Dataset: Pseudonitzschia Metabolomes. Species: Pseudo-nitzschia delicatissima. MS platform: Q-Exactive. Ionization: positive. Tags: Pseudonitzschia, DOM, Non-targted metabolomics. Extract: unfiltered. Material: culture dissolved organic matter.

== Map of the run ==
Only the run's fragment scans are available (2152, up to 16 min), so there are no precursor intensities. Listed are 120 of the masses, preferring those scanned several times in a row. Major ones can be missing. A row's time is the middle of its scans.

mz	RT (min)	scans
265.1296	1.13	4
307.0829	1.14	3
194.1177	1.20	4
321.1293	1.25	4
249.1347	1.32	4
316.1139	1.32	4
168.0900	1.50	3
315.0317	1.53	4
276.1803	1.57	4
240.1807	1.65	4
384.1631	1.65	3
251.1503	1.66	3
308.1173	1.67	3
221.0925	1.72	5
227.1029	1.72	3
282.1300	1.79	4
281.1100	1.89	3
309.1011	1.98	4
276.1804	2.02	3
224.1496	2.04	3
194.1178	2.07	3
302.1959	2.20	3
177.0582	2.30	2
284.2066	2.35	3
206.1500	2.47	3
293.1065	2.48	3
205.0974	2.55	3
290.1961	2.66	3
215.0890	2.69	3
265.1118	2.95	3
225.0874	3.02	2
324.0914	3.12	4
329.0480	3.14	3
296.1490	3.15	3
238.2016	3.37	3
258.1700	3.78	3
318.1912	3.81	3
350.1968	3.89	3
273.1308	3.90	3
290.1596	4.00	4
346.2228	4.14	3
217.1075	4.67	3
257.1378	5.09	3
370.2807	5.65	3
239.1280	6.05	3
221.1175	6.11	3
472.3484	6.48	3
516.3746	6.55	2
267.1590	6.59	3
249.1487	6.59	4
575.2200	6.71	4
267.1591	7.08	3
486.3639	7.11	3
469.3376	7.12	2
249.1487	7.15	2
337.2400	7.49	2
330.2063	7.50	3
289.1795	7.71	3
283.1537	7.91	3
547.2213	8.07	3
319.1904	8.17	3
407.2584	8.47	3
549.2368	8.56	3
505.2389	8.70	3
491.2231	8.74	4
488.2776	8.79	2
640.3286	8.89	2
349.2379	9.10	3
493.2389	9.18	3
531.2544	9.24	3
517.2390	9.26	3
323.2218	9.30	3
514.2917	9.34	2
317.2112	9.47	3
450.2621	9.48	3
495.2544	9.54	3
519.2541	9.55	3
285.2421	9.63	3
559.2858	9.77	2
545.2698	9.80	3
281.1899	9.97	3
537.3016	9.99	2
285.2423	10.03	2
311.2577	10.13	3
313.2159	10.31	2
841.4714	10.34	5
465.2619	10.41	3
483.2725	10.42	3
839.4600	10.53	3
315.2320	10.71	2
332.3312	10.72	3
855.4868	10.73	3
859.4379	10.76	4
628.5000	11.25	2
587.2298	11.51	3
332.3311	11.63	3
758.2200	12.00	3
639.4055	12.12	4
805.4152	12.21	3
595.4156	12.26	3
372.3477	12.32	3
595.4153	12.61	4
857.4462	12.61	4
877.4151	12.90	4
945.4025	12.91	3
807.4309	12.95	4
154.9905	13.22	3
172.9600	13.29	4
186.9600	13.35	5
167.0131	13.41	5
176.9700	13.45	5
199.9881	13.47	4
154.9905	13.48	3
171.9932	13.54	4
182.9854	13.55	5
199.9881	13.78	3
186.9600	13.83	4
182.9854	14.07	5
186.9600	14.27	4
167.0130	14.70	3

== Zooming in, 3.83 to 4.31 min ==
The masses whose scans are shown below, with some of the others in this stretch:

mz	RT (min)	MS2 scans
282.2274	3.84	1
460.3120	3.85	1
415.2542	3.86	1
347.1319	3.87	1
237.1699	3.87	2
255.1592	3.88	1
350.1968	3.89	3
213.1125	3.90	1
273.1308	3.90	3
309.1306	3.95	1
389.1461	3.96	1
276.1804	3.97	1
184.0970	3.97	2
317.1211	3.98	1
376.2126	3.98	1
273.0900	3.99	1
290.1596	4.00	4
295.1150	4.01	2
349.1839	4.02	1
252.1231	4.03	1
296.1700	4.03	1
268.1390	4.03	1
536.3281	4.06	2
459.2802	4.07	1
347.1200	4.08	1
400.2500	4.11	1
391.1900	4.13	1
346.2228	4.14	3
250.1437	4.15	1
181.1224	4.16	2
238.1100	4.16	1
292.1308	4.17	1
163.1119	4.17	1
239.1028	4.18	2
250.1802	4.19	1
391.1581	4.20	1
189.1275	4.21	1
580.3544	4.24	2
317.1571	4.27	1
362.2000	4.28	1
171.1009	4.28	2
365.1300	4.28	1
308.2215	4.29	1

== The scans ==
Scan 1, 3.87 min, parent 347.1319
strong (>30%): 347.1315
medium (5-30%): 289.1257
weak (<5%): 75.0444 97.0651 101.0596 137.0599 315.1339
Likely formula C13H24O9 ([M+Na]+, ion C13H24NaO9+). This ion alone may not settle the call. (p = 0.78).
Annotated peaks: 75.0444: C3H7O2+; 289.1257: C11H22NaO7+ loss of C2H2O2; 347.1315: C13H24NaO9+ (precursor)

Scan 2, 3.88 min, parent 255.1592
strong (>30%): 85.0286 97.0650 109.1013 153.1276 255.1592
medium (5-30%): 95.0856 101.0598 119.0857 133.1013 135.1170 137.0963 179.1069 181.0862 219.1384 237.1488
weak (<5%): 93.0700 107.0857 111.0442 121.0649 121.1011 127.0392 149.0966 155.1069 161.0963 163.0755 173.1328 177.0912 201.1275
Ion formula C14H23O4+; adduct and structure open. (p = 0.99).
Annotated peaks: 85.0286: C4H5O2+; 93.0700: C7H9+; 95.0856: C7H11+; 97.0650: C6H9O+; 101.0598: C5H9O2+; 107.0857: C8H11+; 109.1013: C8H13+; 111.0442: C6H7O2+; 119.0857: C9H11+; 121.1011: C9H13+; 127.0392: C6H7O3+; 133.1013: C10H13+; 135.1170: C10H15+; 137.0963: C9H13O+; 153.1276: C10H17O+; 161.0963: C11H13O+; 173.1328: C13H17+; 179.1069: C11H15O2+ loss of C3H8O2; 181.0862: C10H13O3+ loss of C4H10O; 201.1275: C14H17O+ loss of 3 H2O; 219.1384: C14H19O2+ loss of 2 H2O; 237.1488: C14H21O3+ loss of H2O; 255.1592: C14H23O4+ (precursor)

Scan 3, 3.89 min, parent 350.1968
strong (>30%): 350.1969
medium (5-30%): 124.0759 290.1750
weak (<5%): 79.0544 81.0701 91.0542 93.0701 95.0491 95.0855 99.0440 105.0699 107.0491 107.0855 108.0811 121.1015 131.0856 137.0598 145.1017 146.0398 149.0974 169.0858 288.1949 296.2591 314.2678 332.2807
Best ion formula, uncertain: C19H28NO5+. (p = 0.86).
Annotated peaks: 79.0544: C6H7+; 91.0542: C7H7+; 93.0701: C7H9+; 95.0855: C7H11+; 99.0440: C5H7O2+; 105.0699: C8H9+; 108.0811: C7H10N+; 121.1015: C9H13+; 124.0759: C7H10NO+; 131.0856: C10H11+; 137.0598: C8H9O2+; 145.1017: C11H13+; 290.1750: C17H24NO3+ loss of C2H4O2; 350.1969: C19H28NO5+ (precursor)

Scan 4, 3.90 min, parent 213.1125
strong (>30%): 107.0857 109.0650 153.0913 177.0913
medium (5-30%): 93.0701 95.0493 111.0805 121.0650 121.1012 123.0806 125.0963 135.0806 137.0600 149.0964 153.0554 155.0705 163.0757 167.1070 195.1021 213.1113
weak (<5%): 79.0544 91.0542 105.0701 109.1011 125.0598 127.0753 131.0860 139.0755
Ion formula C11H17O4+; adduct and structure open. (p = 1.00).
Annotated peaks: 79.0544: C6H7+; 91.0542: C7H7+; 93.0701: C7H9+; 95.0493: C6H7O+; 107.0857: C8H11+; 109.0650: C7H9O+; 111.0805: C7H11O+; 121.0650: C8H9O+ loss of C3H8O3; 121.1012: C9H13+ loss of C2H4O4; 123.0806: C8H11O+ loss of C3H6O3; 125.0963: C8H13O+ loss of C3H4O3; 127.0753: C7H11O2+ loss of C4H6O2; 135.0806: C9H11O+ loss of C2H6O3; 137.0600: C8H9O2+ loss of C3H8O2; 139.0755: C8H11O2+ loss of C3H6O2; 149.0964: C10H13O+ loss of CH2O2 + H2O; 153.0554: C8H9O3+ loss of C3H8O; 153.0913: C9H13O2+ loss of C2H4O2; 155.0705: C8H11O3+ loss of C3H6O; 163.0757: C10H11O2+; 167.1070: C10H15O2+ loss of CH2O2; 177.0913: C11H13O2+ loss of 2 H2O; 195.1021: C11H15O3+ loss of H2O; 213.1113: C11H17O4+ (precursor)

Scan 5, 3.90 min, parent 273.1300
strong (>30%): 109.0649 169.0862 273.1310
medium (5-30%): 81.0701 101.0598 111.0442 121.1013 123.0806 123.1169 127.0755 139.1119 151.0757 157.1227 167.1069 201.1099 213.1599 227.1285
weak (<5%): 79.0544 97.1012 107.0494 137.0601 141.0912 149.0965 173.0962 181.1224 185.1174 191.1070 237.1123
Best ion formula, uncertain: C11H22NaO6+. A better scan would help confirm this. (p = 0.76).
Annotated peaks: 81.0701: C6H9+; 101.0598: C5H9O2+; 109.0649: C7H9O+; 111.0442: C6H7O2+; 121.1013: C9H13+; 123.0806: C8H11O+; 123.1169: C9H15+; 127.0755: C7H11O2+; 137.0601: C8H9O2+; 139.1119: C9H15O+; 149.0965: C10H13O+; 151.0757: C9H11O2+; 157.1227: C9H17O2+; 167.1069: C10H15O2+; 169.0862: C9H13O3+; 181.1224: C11H17O2+; 185.1174: C10H17O3+; 201.1099: C8H18NaO4+ loss of C3H4O2; 273.1310: C11H22NaO6+ (precursor)

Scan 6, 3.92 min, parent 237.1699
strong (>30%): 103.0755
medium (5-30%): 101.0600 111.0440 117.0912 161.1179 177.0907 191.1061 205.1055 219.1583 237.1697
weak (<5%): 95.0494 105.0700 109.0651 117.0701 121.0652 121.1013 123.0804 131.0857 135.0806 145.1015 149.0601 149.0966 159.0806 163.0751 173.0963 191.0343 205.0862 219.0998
Likely formula C11H24O5 ([M+H]+, ion C11H25O5+). (p = 0.96). Class: Organooxygen compounds.
Annotated peaks: 101.0600: C5H9O2+; 103.0755: C5H11O2+; 111.0440: C6H7O2+; 117.0912: C6H13O2+; 161.1179: C8H17O3+ loss of C3H8O2; 237.1697: C11H25O5+ (precursor)

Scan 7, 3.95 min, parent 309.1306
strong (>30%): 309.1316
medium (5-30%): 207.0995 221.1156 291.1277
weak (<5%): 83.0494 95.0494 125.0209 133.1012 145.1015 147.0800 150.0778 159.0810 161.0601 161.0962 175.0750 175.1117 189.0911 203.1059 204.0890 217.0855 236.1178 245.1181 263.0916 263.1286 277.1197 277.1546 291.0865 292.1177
Best ion formula, uncertain: C12H17N6O4+. A better scan would help confirm this. (p = 0.75).
Annotated peaks: 83.0494: C5H7O+; 95.0494: C6H7O+; 150.0778: C6H8N5+; 203.1059: C11H13N3O+•; 204.0890: C9H10N5O+; 207.0995: C8H11N6O+; 217.0855: C11H11N3O2+•; 221.1156: C9H13N6O+ loss of C3H4O3; 309.1316: C12H17N6O4+ (precursor)

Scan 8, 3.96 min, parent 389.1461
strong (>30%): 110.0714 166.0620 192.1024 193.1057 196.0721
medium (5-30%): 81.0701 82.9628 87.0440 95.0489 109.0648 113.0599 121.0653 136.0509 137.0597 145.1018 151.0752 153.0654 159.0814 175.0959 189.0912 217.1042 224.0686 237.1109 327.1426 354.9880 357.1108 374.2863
Likely formula C18H20N4O6 ([M+H]+, ion C18H21N4O6+). A better scan would help confirm this. (p = 0.75).
Annotated peaks: 81.0701: C6H9+; 87.0440: C4H7O2+; 95.0489: C6H7O+; 109.0648: C7H9O+; 110.0714: C5H8N3+; 113.0599: C6H9O2+; 121.0653: C8H9O+; 136.0509: C6H6N3O+; 137.0597: C8H9O2+; 145.1018: C11H13+; 151.0752: C9H11O2+; 153.0654: C7H9N2O2+; 159.0814: C11H11O+; 166.0620: C7H8N3O2+; 175.0959: C8H15O4+; 189.0912: C12H13O2+; 192.1024: C11H14NO2+; 196.0721: C8H10N3O3+

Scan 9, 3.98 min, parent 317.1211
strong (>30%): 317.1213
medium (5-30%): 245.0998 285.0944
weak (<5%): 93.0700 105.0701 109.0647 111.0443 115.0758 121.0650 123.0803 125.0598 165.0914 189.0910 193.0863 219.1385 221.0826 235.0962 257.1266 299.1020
Best ion formula, uncertain: C12H22NaO8+. A better scan would help confirm this. (p = 0.70).
Annotated peaks: 93.0700: C7H9+; 105.0701: C8H9+; 109.0647: C7H9O+; 111.0443: C6H7O2+; 115.0758: C6H11O2+; 121.0650: C8H9O+; 123.0803: C8H11O+; 125.0598: C7H9O2+; 165.0914: C10H13O2+; 193.0863: C11H13O3+; 245.0998: C9H18NaO6+ loss of C3H4O2; 285.0944: C11H18NaO7+ loss of CH4O; 317.1213: C12H22NaO8+ (precursor)

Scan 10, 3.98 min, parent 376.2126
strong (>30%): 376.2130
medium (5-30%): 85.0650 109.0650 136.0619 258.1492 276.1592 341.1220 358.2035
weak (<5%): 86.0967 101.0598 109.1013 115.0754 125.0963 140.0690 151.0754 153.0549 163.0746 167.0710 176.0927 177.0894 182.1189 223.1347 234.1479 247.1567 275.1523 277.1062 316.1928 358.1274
Best ion formula, uncertain: C21H30NO5+. (p = 0.87).
Annotated peaks: 85.0650: C5H9O+; 86.0967: C5H12N+; 101.0598: C5H9O2+; 109.0650: C7H9O+; 109.1013: C8H13+; 115.0754: C6H11O2+; 125.0963: C8H13O+; 151.0754: C9H11O2+; 153.0549: C8H9O3+; 163.0746: C10H11O2+; 167.0710: C9H11O3+; 176.0927: C7H14NO4+; 247.1567: C15H21NO2+•; 258.1492: C16H20NO2+; 275.1523: C16H21NO3+•; 276.1592: C16H22NO3+; 376.2130: C21H30NO5+ (precursor)

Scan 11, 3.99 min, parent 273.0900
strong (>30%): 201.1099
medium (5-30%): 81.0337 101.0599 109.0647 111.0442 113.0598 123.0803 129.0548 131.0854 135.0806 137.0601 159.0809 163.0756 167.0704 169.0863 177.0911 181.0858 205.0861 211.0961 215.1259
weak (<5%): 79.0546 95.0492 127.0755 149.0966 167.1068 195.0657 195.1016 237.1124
Fragments with one fitting formula: 137.0601 C8H9O2+, 135.0806 C9H11O+, 131.0854 C10H11+, 129.0548 C6H9O3+, 123.0803 C8H11O+, 113.0598 C6H9O2+, 111.0442 C6H7O2+, 109.0647 C7H9O+, 101.0599 C5H9O2+, 81.0337 C5H5O+.

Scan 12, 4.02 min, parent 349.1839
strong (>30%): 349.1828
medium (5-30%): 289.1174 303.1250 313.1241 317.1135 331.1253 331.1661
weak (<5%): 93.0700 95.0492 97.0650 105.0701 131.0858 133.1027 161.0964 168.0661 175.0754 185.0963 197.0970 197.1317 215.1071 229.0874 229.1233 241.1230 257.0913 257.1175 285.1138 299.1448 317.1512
Fragments with one fitting formula: 168.0661 C8H10NO3+, 131.0858 C10H11+, 105.0701 C8H9+, 97.0650 C6H9O+, 95.0492 C6H7O+, 93.0700 C7H9+.

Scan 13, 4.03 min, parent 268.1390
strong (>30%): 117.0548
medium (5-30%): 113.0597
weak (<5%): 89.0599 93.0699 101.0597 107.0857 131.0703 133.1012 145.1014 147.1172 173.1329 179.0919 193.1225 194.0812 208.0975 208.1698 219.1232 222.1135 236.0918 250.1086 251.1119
Likely formula C10H18O7 ([M+NH4]+, ion C10H22NO7+). (p = 0.89).
Annotated peaks: 113.0597: C6H9O2+; 117.0548: C5H9O3+

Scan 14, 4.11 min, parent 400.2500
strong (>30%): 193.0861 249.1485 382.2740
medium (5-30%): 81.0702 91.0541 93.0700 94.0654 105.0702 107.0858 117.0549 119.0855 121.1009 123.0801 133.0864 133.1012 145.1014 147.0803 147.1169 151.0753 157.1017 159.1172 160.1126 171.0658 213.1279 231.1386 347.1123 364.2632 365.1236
Best ion formula, uncertain: C24H34NO4+. (p = 0.58).
Annotated peaks: 81.0702: C6H9+; 91.0541: C7H7+; 93.0700: C7H9+; 94.0654: C6H8N+; 105.0702: C8H9+; 107.0858: C8H11+; 117.0549: C5H9O3+; 119.0855: C9H11+; 121.1009: C9H13+; 123.0801: C8H11O+; 133.1012: C10H13+; 145.1014: C11H13+; 147.0803: C10H11O+; 147.1169: C11H15+; 151.0753: C9H11O2+; 157.1017: C12H13+; 159.1172: C12H15+; 160.1126: C11H14N+; 171.0658: C8H11O4+; 193.0861: C11H13O3+; 213.1279: C15H17O+; 231.1386: C15H19O2+; 249.1485: C15H21O3+
Structure candidates for C24H33NO4 [M+H]+, most likely first: Spiramine A, C=C1C2CCC3(C4CC5C6(C)CCCC5(C(O4)N4CCOC46)C3C2)C1OC(C)=O (0.41); none of these (0.59)

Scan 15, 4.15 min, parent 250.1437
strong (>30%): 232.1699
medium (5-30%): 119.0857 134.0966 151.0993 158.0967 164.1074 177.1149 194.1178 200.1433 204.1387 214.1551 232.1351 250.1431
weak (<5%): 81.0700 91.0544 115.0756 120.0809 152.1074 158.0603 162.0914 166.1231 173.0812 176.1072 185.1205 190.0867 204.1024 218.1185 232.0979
Ion formula C14H20NO3+; adduct and structure open.

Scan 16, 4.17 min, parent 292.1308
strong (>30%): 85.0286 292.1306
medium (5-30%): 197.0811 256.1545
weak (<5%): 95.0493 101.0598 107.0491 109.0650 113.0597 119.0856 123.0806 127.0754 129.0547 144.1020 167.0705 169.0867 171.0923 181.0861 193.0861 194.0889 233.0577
Losses from the precursor: HCl to 256.1545. Fragments with one fitting formula: 85.0286 C4H5O2+. Tentative formulas, best first: C12H23NO5P+, score 0.35.

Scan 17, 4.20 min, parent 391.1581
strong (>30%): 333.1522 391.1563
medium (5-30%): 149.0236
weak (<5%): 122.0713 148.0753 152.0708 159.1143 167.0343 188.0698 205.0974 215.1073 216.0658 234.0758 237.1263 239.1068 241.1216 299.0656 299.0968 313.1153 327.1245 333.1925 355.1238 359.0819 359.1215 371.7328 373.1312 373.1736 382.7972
Likely formula C15H28O10 ([M+Na]+, ion C15H28NaO10+). A better scan would help confirm this. (p = 0.70).
Annotated peaks: 149.0236: C8H5O3+; 167.0343: C8H7O4+; 333.1522: C13H26NaO8+ loss of C2H2O2; 391.1563: C15H28NaO10+ (precursor)
Structure candidates for C15H28O10 [M+Na]+, most likely first: COC(=O)COCCOCCOCCOCCOCCOCC(=O)O (0.28); none of these (0.72)

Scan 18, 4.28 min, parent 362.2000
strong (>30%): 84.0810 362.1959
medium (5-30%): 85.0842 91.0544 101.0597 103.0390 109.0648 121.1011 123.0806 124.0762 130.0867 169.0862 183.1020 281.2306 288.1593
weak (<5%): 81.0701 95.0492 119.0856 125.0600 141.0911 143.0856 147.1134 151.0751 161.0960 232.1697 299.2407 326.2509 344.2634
Fragments with one fitting formula: 147.1134 C6H15N2O2+, 143.0856 C11H11+, 141.0911 C8H13O2+, 130.0867 C6H12NO2+, 125.0600 C7H9O2+, 124.0762 C7H10NO+, 123.0806 C8H11O+, 121.1011 C9H13+, 119.0856 C9H11+, 109.0648 C7H9O+, 103.0390 C4H7O3+, 101.0597 C5H9O2+, 95.0492 C6H7O+, 91.0544 C7H7+, 84.0810 C5H10N+, 81.0701 C6H9+. Commonly read as 91.0544 (benzyl or tropylium), 84.0810 (lysine or pipecolate immonium), though other structures fit.

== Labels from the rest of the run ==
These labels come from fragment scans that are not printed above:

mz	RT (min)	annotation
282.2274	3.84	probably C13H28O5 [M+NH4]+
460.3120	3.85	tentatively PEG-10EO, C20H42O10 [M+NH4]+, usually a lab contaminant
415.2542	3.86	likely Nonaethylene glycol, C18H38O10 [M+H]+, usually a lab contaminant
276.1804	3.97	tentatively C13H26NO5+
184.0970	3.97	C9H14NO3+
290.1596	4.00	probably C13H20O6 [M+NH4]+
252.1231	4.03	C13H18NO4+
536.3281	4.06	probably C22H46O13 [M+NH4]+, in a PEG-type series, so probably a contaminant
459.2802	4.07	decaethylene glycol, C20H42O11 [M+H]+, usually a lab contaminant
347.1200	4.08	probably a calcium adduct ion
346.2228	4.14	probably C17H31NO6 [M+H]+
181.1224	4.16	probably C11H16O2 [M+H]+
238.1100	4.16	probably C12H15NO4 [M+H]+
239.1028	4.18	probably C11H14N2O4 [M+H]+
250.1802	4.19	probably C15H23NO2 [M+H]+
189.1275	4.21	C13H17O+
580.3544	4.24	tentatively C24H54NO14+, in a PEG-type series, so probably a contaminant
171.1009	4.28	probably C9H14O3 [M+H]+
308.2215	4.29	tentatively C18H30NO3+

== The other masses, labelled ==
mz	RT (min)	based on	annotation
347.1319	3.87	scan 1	probably C13H24O9 [M+Na]+
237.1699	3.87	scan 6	probably C11H24O5 [M+H]+
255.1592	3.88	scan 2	C14H23O4+
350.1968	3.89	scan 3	tentatively C19H28NO5+
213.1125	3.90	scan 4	C11H17O4+
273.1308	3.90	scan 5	tentatively C11H22NaO6+
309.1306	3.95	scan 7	tentatively C12H17N6O4+
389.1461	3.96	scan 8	probably C18H20N4O6 [M+H]+
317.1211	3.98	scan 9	tentatively C12H22NaO8+
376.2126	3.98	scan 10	tentatively C21H30NO5+
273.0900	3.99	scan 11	unlabelled
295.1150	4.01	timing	probably [M+Na]+ of the molecule that gives 290.1596 (C13H20O6)
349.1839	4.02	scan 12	unlabelled
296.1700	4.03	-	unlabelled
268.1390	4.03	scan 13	probably C10H18O7 [M+NH4]+
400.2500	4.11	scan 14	tentatively C24H34NO4+
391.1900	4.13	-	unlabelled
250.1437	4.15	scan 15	probably C14H20NO3+
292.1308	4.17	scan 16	unlabelled
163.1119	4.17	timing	probably [M+H-H2O]+ of the molecule that gives 181.1224 (C11H16O2)
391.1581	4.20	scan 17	probably C15H28O10 [M+Na]+
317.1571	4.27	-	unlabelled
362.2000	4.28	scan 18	unlabelled
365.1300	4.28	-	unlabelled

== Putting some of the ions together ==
- At 4.00 min, 2 masses probably come from one molecule, C13H20O6: 290.1596 [M+NH4]+ and 295.1150 [M+Na]+.
- At 4.16 min, 2 masses probably come from one molecule, C11H16O2: 181.1224 [M+H]+ and 163.1119 [M+H-H2O]+.